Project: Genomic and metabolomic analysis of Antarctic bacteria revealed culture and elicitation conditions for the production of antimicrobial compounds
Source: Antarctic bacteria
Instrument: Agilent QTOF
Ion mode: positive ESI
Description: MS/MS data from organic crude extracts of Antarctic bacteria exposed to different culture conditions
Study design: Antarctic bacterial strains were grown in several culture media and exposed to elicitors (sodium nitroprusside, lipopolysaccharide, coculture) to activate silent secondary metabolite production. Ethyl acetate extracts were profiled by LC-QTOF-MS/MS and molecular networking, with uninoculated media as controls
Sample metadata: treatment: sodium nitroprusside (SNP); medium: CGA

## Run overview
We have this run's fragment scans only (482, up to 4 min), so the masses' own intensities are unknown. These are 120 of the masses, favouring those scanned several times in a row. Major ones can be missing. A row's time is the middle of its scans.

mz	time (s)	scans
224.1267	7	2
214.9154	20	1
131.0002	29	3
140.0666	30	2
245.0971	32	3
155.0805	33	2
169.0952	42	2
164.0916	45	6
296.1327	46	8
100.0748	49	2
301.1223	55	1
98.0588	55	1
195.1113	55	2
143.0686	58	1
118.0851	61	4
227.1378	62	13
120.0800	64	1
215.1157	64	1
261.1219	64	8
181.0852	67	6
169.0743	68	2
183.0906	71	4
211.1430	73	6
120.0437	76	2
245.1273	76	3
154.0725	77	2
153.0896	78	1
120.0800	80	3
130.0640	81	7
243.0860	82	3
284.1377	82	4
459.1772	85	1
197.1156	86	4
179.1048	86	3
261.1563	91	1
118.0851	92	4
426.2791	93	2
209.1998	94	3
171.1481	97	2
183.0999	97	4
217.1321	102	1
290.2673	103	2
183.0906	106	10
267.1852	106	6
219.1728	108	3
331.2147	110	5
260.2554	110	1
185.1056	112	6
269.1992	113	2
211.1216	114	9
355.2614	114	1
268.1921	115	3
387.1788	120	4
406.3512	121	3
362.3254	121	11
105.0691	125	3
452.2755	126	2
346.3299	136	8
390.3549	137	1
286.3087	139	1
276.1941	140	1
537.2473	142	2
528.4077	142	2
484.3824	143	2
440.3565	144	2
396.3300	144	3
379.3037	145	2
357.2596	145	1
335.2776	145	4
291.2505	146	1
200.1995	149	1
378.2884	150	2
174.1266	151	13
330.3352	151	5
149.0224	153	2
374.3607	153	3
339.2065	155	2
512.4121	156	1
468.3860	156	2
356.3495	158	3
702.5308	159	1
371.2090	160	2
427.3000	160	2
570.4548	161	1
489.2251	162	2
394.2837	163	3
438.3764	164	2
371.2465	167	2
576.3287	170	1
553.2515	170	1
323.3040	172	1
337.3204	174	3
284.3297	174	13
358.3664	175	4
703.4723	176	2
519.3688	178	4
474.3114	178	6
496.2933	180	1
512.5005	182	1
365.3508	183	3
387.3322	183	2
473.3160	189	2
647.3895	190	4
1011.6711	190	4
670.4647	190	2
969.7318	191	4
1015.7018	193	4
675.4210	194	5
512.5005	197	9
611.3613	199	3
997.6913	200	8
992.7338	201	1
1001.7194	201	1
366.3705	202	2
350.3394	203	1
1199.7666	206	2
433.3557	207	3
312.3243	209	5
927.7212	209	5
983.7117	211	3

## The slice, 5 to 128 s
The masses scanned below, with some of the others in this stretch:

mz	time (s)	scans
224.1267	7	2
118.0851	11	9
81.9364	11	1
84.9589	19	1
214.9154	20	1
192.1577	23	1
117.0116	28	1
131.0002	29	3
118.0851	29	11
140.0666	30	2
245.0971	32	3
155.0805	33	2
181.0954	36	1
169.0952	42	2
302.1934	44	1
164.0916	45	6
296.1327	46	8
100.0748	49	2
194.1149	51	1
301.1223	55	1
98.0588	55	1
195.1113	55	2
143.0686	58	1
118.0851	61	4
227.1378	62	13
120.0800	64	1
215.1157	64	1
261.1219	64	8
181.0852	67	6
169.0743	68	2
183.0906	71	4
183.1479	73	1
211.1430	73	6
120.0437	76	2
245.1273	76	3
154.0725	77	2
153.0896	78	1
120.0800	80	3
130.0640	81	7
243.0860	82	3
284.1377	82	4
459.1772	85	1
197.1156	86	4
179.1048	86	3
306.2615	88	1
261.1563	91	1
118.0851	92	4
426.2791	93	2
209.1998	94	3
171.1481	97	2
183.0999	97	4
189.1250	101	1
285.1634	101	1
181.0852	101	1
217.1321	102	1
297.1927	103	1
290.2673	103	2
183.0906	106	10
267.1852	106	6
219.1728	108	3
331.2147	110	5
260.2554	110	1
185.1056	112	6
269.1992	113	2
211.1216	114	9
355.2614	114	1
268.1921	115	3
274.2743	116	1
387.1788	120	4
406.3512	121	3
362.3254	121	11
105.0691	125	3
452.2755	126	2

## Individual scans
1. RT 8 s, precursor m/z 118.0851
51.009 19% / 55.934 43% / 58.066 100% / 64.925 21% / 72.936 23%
Best ion formula, uncertain: C5H12NO2+.

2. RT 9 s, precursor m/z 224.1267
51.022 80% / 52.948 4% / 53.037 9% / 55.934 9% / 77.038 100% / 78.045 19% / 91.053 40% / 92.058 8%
The ion is C12H18NO3+. This scan alone may not settle the call.
Peaks: 51.022 = C4H3+ | 53.037 = C4H5+ | 77.038 = C6H5+ | 91.053 = C7H7+

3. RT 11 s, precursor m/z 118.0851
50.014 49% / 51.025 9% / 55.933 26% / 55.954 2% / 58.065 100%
Best ion formula, uncertain: C5H12NO2+.
Peaks: 58.065 = C3H8N+

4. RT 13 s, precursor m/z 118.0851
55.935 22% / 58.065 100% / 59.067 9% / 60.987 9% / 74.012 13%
Best ion formula, uncertain: C5H12NO2+.
Peaks: 58.065 = C3H8N+

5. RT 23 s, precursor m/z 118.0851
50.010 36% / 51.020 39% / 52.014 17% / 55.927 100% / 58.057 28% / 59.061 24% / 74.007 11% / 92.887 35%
Best ion formula, uncertain: C5H12NO2+. This scan alone may not settle the call. Much of the strong signal is not assigned to this ion.

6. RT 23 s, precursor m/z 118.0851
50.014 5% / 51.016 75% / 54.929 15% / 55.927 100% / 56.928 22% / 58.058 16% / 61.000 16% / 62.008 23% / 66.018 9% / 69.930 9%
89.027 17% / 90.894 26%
Best ion formula, uncertain: C5H12NO2+. This scan alone may not settle the call. Much of the strong signal is not assigned to this ion.

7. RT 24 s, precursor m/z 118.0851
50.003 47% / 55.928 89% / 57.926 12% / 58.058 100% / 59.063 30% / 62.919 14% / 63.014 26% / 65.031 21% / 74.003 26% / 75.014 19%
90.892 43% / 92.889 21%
Best ion formula, uncertain: C5H12NO2+. This scan alone may not settle the call. Much of the strong signal is not assigned to this ion.

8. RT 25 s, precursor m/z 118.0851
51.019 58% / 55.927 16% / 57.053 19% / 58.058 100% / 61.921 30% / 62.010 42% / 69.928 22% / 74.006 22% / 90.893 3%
Best ion formula, uncertain: C5H12NO2+. Much of the strong signal is not assigned to this ion.

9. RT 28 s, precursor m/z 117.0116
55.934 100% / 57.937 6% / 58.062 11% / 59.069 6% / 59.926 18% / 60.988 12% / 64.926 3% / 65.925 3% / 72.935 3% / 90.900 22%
Likely inorganic or metal-containing ion.

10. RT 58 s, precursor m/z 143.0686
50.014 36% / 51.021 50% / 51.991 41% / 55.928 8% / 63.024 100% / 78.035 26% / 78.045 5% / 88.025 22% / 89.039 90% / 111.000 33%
Best ion formula, uncertain: C7H11O3+. This scan alone may not settle the call.
Peaks: 51.021 = C4H3+ | 63.024 = C5H3+ | 89.039 = C7H5+

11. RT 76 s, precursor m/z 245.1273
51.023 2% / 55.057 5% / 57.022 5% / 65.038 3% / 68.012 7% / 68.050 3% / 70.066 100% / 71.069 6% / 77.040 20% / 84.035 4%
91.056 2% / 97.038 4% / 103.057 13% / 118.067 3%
Likely formula C14H16N2O2 ([M+H]+, ion C14H17N2O2+). This scan alone may not settle the call.
Peaks: 68.012 = C3H2NO+ | 70.066 = C4H8N+

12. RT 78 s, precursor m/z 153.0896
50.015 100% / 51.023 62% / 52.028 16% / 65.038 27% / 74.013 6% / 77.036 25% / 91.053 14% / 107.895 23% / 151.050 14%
The ion is C9H13O2+. This scan alone may not settle the call.
Peaks: 51.023 = C4H3+ | 65.038 = C5H5+ | 91.053 = C7H7+

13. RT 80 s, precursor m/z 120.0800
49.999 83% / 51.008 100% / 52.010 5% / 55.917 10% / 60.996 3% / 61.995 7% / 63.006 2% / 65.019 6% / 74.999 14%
Best ion formula, uncertain: C8H10N+. This scan alone may not settle the call. Much of the strong signal is not assigned to this ion.

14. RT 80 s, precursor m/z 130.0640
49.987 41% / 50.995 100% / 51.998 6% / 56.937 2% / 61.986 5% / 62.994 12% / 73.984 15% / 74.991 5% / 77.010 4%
The ion is C9H8N+. This scan alone may not settle the call. Much of the strong signal is not assigned to this ion.

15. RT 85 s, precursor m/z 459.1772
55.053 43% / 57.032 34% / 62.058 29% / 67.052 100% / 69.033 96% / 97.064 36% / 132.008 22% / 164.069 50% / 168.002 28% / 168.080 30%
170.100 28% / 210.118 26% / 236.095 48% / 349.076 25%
Low-mass fragments fit 62.058 C2H8NO+, 55.053 C4H7+.

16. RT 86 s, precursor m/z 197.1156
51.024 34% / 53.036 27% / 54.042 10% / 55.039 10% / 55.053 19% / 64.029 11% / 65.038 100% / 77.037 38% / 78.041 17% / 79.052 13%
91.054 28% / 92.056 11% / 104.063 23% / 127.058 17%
Likely formula C11H16O3 ([M+H]+, ion C11H17O3+).
Peaks: 51.024 = C4H3+ | 55.053 = C4H7+ | 65.038 = C5H5+ | 77.037 = C6H5+ | 91.054 = C7H7+

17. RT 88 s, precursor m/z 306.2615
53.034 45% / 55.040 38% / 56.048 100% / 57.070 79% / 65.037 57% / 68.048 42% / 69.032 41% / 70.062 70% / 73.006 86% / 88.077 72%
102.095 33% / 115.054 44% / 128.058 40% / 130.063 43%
Best ion formula, uncertain: C16H36NO4+. This scan alone may not settle the call.

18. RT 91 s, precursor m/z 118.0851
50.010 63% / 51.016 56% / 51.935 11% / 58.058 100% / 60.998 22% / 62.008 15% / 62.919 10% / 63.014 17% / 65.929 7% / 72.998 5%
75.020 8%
The ion is C5H12NO2+. This scan alone may not settle the call. Much of the strong signal is not assigned to this ion.

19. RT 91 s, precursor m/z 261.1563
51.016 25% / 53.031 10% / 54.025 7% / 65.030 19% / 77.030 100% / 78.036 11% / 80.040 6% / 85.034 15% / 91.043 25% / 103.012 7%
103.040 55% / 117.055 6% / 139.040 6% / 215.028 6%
Best ion formula, uncertain: C15H21N2O2+. This scan alone may not settle the call. Much of the strong signal is not assigned to this ion.

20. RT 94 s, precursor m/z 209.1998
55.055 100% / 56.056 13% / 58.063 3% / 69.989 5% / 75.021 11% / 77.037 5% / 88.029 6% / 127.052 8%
The ion is C13H25N2+. This scan alone may not settle the call.
Peaks: 55.055 = C4H7+ | 77.037 = C6H5+
Structure candidates for C13H24N2 [M+H]+, most likely first: N,N'-dicyclohexylmethanimidamide, C(=NC1CCCCC1)NC1CCCCC1: 13% | other: 87%

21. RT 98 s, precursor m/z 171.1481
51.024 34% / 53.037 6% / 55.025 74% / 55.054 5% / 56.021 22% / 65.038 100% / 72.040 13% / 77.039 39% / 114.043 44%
Likely formula C9H18N2O ([M+H]+, ion C9H19N2O+). This scan alone may not settle the call.
Peaks: 51.024 = C4H3+ | 55.054 = C4H7+ | 65.038 = C5H5+ | 77.039 = C6H5+

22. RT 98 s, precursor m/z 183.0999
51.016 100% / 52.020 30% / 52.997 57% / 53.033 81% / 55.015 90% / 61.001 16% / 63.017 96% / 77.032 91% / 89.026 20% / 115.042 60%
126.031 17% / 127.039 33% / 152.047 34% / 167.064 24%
Best ion formula, uncertain: C10H15O3+. This scan alone may not settle the call. Much of the strong signal is not assigned to this ion.

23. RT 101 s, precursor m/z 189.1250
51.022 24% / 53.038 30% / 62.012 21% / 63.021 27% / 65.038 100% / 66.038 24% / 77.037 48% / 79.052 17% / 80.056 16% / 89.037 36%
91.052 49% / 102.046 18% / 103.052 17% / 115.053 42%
Tentative formulas, best first: C13H17O+ 0.53. Under C13H17O+: fragment formulas: 115.053 C9H7+, 91.052 C7H7+, 89.037 C7H5+, 77.037 C6H5+, 65.038 C5H5+, 63.021 C5H3+, 53.038 C4H5+, 51.022 C4H3+.

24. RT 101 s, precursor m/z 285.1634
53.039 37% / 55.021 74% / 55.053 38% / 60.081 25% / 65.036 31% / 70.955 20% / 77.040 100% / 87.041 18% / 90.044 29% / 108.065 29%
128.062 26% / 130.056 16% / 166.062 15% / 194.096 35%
Low-mass fragments fit 108.065 C3H10NO3+, 60.081 C3H10N+, 55.053 C4H7+, 53.039 C4H5+.

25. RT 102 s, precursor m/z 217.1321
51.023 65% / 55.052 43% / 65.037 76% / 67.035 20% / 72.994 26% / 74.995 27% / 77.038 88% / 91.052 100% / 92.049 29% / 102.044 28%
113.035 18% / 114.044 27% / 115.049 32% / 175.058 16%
Best ion formula, uncertain: C13H17N2O+. Another ion of the same compound would help confirm this. Much of the strong signal is not assigned to this ion.

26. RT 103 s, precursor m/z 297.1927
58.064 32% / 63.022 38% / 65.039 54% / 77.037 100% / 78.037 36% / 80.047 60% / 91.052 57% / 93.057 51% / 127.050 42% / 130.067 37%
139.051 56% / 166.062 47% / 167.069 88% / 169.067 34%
Best ion formula, uncertain: C19H25N2O+. This scan alone may not settle the call. Much of the strong signal is not assigned to this ion.

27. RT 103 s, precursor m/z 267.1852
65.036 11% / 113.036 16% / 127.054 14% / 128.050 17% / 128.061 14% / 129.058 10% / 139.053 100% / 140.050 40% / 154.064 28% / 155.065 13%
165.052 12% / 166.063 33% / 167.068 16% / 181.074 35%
Probably not a sample metabolite as such: calcium adduct ion, CaC14H29NO+.

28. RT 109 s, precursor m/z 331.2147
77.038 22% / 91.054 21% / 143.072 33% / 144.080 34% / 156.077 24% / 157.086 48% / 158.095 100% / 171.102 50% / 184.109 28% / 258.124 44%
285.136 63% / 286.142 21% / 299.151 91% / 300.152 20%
[M]+ of C23H27N2; best candidate, uncertain: CN1C(=CC2=[N+](C)c3ccccc3C2(C)C)C(C)(C)c2ccccc21. Much of the strong signal is not assigned to this ion.

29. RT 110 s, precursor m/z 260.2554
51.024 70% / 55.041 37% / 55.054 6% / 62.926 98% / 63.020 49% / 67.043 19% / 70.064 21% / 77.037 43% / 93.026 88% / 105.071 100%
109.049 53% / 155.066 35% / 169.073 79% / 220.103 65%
Best ion formula, uncertain: C15H34NO2+. This scan alone may not settle the call. Much of the strong signal is not assigned to this ion.

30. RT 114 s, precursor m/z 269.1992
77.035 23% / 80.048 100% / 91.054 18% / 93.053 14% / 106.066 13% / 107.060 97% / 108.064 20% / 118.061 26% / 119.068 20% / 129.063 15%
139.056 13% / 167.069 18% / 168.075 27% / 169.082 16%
The ion is C18H25N2+. This scan alone may not settle the call.

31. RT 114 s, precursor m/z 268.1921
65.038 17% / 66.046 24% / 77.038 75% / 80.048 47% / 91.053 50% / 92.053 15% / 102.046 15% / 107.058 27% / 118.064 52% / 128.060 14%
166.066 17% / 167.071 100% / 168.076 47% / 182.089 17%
Tentative formulas, best first: C15H26NO3+ 0.38.

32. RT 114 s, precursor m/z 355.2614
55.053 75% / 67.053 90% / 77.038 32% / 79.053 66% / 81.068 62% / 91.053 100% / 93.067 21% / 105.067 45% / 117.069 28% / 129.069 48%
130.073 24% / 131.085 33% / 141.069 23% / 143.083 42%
Best ion formula, uncertain: C24H35O2+. Another ion of the same compound would help confirm this.
Peaks: 55.053 = C4H7+ | 67.053 = C5H7+ | 77.038 = C6H5+ | 79.053 = C6H7+ | 81.068 = C6H9+ | 91.053 = C7H7+ | 117.069 = C9H9+ | 129.069 = C10H9+ | 131.085 = C10H11+ | 141.069 = C11H9+

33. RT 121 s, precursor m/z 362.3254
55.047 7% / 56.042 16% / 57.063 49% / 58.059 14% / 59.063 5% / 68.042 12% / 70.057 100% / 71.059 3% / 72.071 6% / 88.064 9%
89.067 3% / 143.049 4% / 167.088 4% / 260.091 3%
Best ion formula, uncertain: C20H44NO4+. This scan alone may not settle the call. Much of the strong signal is not assigned to this ion.

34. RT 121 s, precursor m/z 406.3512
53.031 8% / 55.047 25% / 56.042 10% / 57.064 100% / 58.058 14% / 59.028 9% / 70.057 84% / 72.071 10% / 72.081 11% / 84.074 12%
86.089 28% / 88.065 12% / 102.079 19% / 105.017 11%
Low-mass fragments fit 105.017 C3H5O4+, 72.081 C4H10N+.

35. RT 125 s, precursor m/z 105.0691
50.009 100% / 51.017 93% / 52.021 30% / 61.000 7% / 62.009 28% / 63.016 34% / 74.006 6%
The ion is C8H9+. Much of the strong signal is not assigned to this ion.

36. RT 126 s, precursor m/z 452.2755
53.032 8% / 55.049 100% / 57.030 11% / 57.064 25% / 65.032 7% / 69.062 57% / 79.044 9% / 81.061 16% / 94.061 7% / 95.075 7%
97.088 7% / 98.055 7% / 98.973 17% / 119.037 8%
Best ion formula, uncertain: C21H43NO7P+. This scan alone may not settle the call. Much of the strong signal is not assigned to this ion.

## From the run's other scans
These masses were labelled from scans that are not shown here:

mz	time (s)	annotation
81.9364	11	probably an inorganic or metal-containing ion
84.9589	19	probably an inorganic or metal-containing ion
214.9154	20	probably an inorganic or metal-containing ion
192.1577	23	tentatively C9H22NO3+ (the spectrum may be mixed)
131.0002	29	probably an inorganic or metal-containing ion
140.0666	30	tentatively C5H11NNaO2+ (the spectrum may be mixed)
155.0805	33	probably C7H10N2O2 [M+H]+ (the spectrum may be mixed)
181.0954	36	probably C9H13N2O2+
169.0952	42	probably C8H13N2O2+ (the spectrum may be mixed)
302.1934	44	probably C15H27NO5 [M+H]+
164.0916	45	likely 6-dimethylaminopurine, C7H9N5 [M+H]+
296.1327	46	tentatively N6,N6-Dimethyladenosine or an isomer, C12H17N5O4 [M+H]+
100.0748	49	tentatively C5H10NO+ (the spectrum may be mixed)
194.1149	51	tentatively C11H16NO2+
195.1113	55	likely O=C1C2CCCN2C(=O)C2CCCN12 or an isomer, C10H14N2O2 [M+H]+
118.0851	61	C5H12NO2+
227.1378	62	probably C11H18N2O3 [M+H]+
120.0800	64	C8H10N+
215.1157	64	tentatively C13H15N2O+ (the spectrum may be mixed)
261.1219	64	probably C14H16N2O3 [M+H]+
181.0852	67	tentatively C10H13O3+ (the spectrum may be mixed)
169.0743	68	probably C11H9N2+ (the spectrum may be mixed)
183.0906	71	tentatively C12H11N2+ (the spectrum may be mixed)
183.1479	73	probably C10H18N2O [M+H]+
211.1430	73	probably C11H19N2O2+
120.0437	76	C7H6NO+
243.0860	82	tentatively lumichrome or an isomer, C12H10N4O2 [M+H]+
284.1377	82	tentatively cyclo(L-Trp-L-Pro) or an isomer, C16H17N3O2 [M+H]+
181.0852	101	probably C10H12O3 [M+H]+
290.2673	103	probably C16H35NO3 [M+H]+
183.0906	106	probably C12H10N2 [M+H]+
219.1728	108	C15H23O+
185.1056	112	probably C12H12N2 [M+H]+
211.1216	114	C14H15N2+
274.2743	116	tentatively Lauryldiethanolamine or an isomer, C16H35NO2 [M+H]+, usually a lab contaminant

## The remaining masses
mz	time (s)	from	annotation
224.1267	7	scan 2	probably C12H18NO3+
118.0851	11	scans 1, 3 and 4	tentatively C5H12NO2+
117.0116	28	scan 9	probably an inorganic or metal-containing ion
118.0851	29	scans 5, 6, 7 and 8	tentatively C5H12NO2+ (the spectrum may be mixed)
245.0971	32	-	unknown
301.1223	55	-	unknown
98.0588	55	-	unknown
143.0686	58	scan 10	tentatively C7H11O3+
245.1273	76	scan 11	probably C14H16N2O2 [M+H]+
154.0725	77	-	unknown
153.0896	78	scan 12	probably C9H13O2+
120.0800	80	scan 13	tentatively C8H10N+ (the spectrum may be mixed)
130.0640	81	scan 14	probably C9H8N+ (the spectrum may be mixed)
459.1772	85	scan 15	unknown
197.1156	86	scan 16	probably C11H16O3 [M+H]+
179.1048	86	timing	probably [M+H-H2O]+ of the molecule that gives 197.1156 (C11H16O3)
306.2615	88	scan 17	tentatively C16H36NO4+
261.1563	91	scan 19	tentatively C15H21N2O2+ (the spectrum may be mixed)
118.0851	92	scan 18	probably C5H12NO2+ (the spectrum may be mixed)
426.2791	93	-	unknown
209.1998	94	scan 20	probably C13H25N2+
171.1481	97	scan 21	probably C9H18N2O [M+H]+
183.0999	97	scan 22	tentatively C10H15O3+ (the spectrum may be mixed)
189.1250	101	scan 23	unknown
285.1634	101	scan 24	unknown
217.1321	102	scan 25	tentatively C13H17N2O+ (the spectrum may be mixed)
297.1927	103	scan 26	tentatively C19H25N2O+ (the spectrum may be mixed)
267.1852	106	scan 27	probably a calcium adduct ion
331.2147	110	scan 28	tentatively CN1C(=CC2=[N+](C)c3ccccc3C2(C)C)C(C)(C)c2ccccc21, C23H27N2 [M]+ (the spectrum may be mixed), usually a lab contaminant
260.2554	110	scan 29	tentatively C15H34NO2+ (the spectrum may be mixed)
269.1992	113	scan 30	probably C18H25N2+
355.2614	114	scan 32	tentatively C24H35O2+
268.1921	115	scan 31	unknown
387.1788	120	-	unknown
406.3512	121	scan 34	unknown
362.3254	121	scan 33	tentatively C20H44NO4+ (the spectrum may be mixed)
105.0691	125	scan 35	probably C8H9+ (the spectrum may be mixed)
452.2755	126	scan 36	tentatively C21H43NO7P+ (the spectrum may be mixed)

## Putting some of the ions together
- At 86 s, 2 masses probably come from one molecule, C11H16O3: 197.1156 [M+H]+ and 179.1048 [M+H-H2O]+.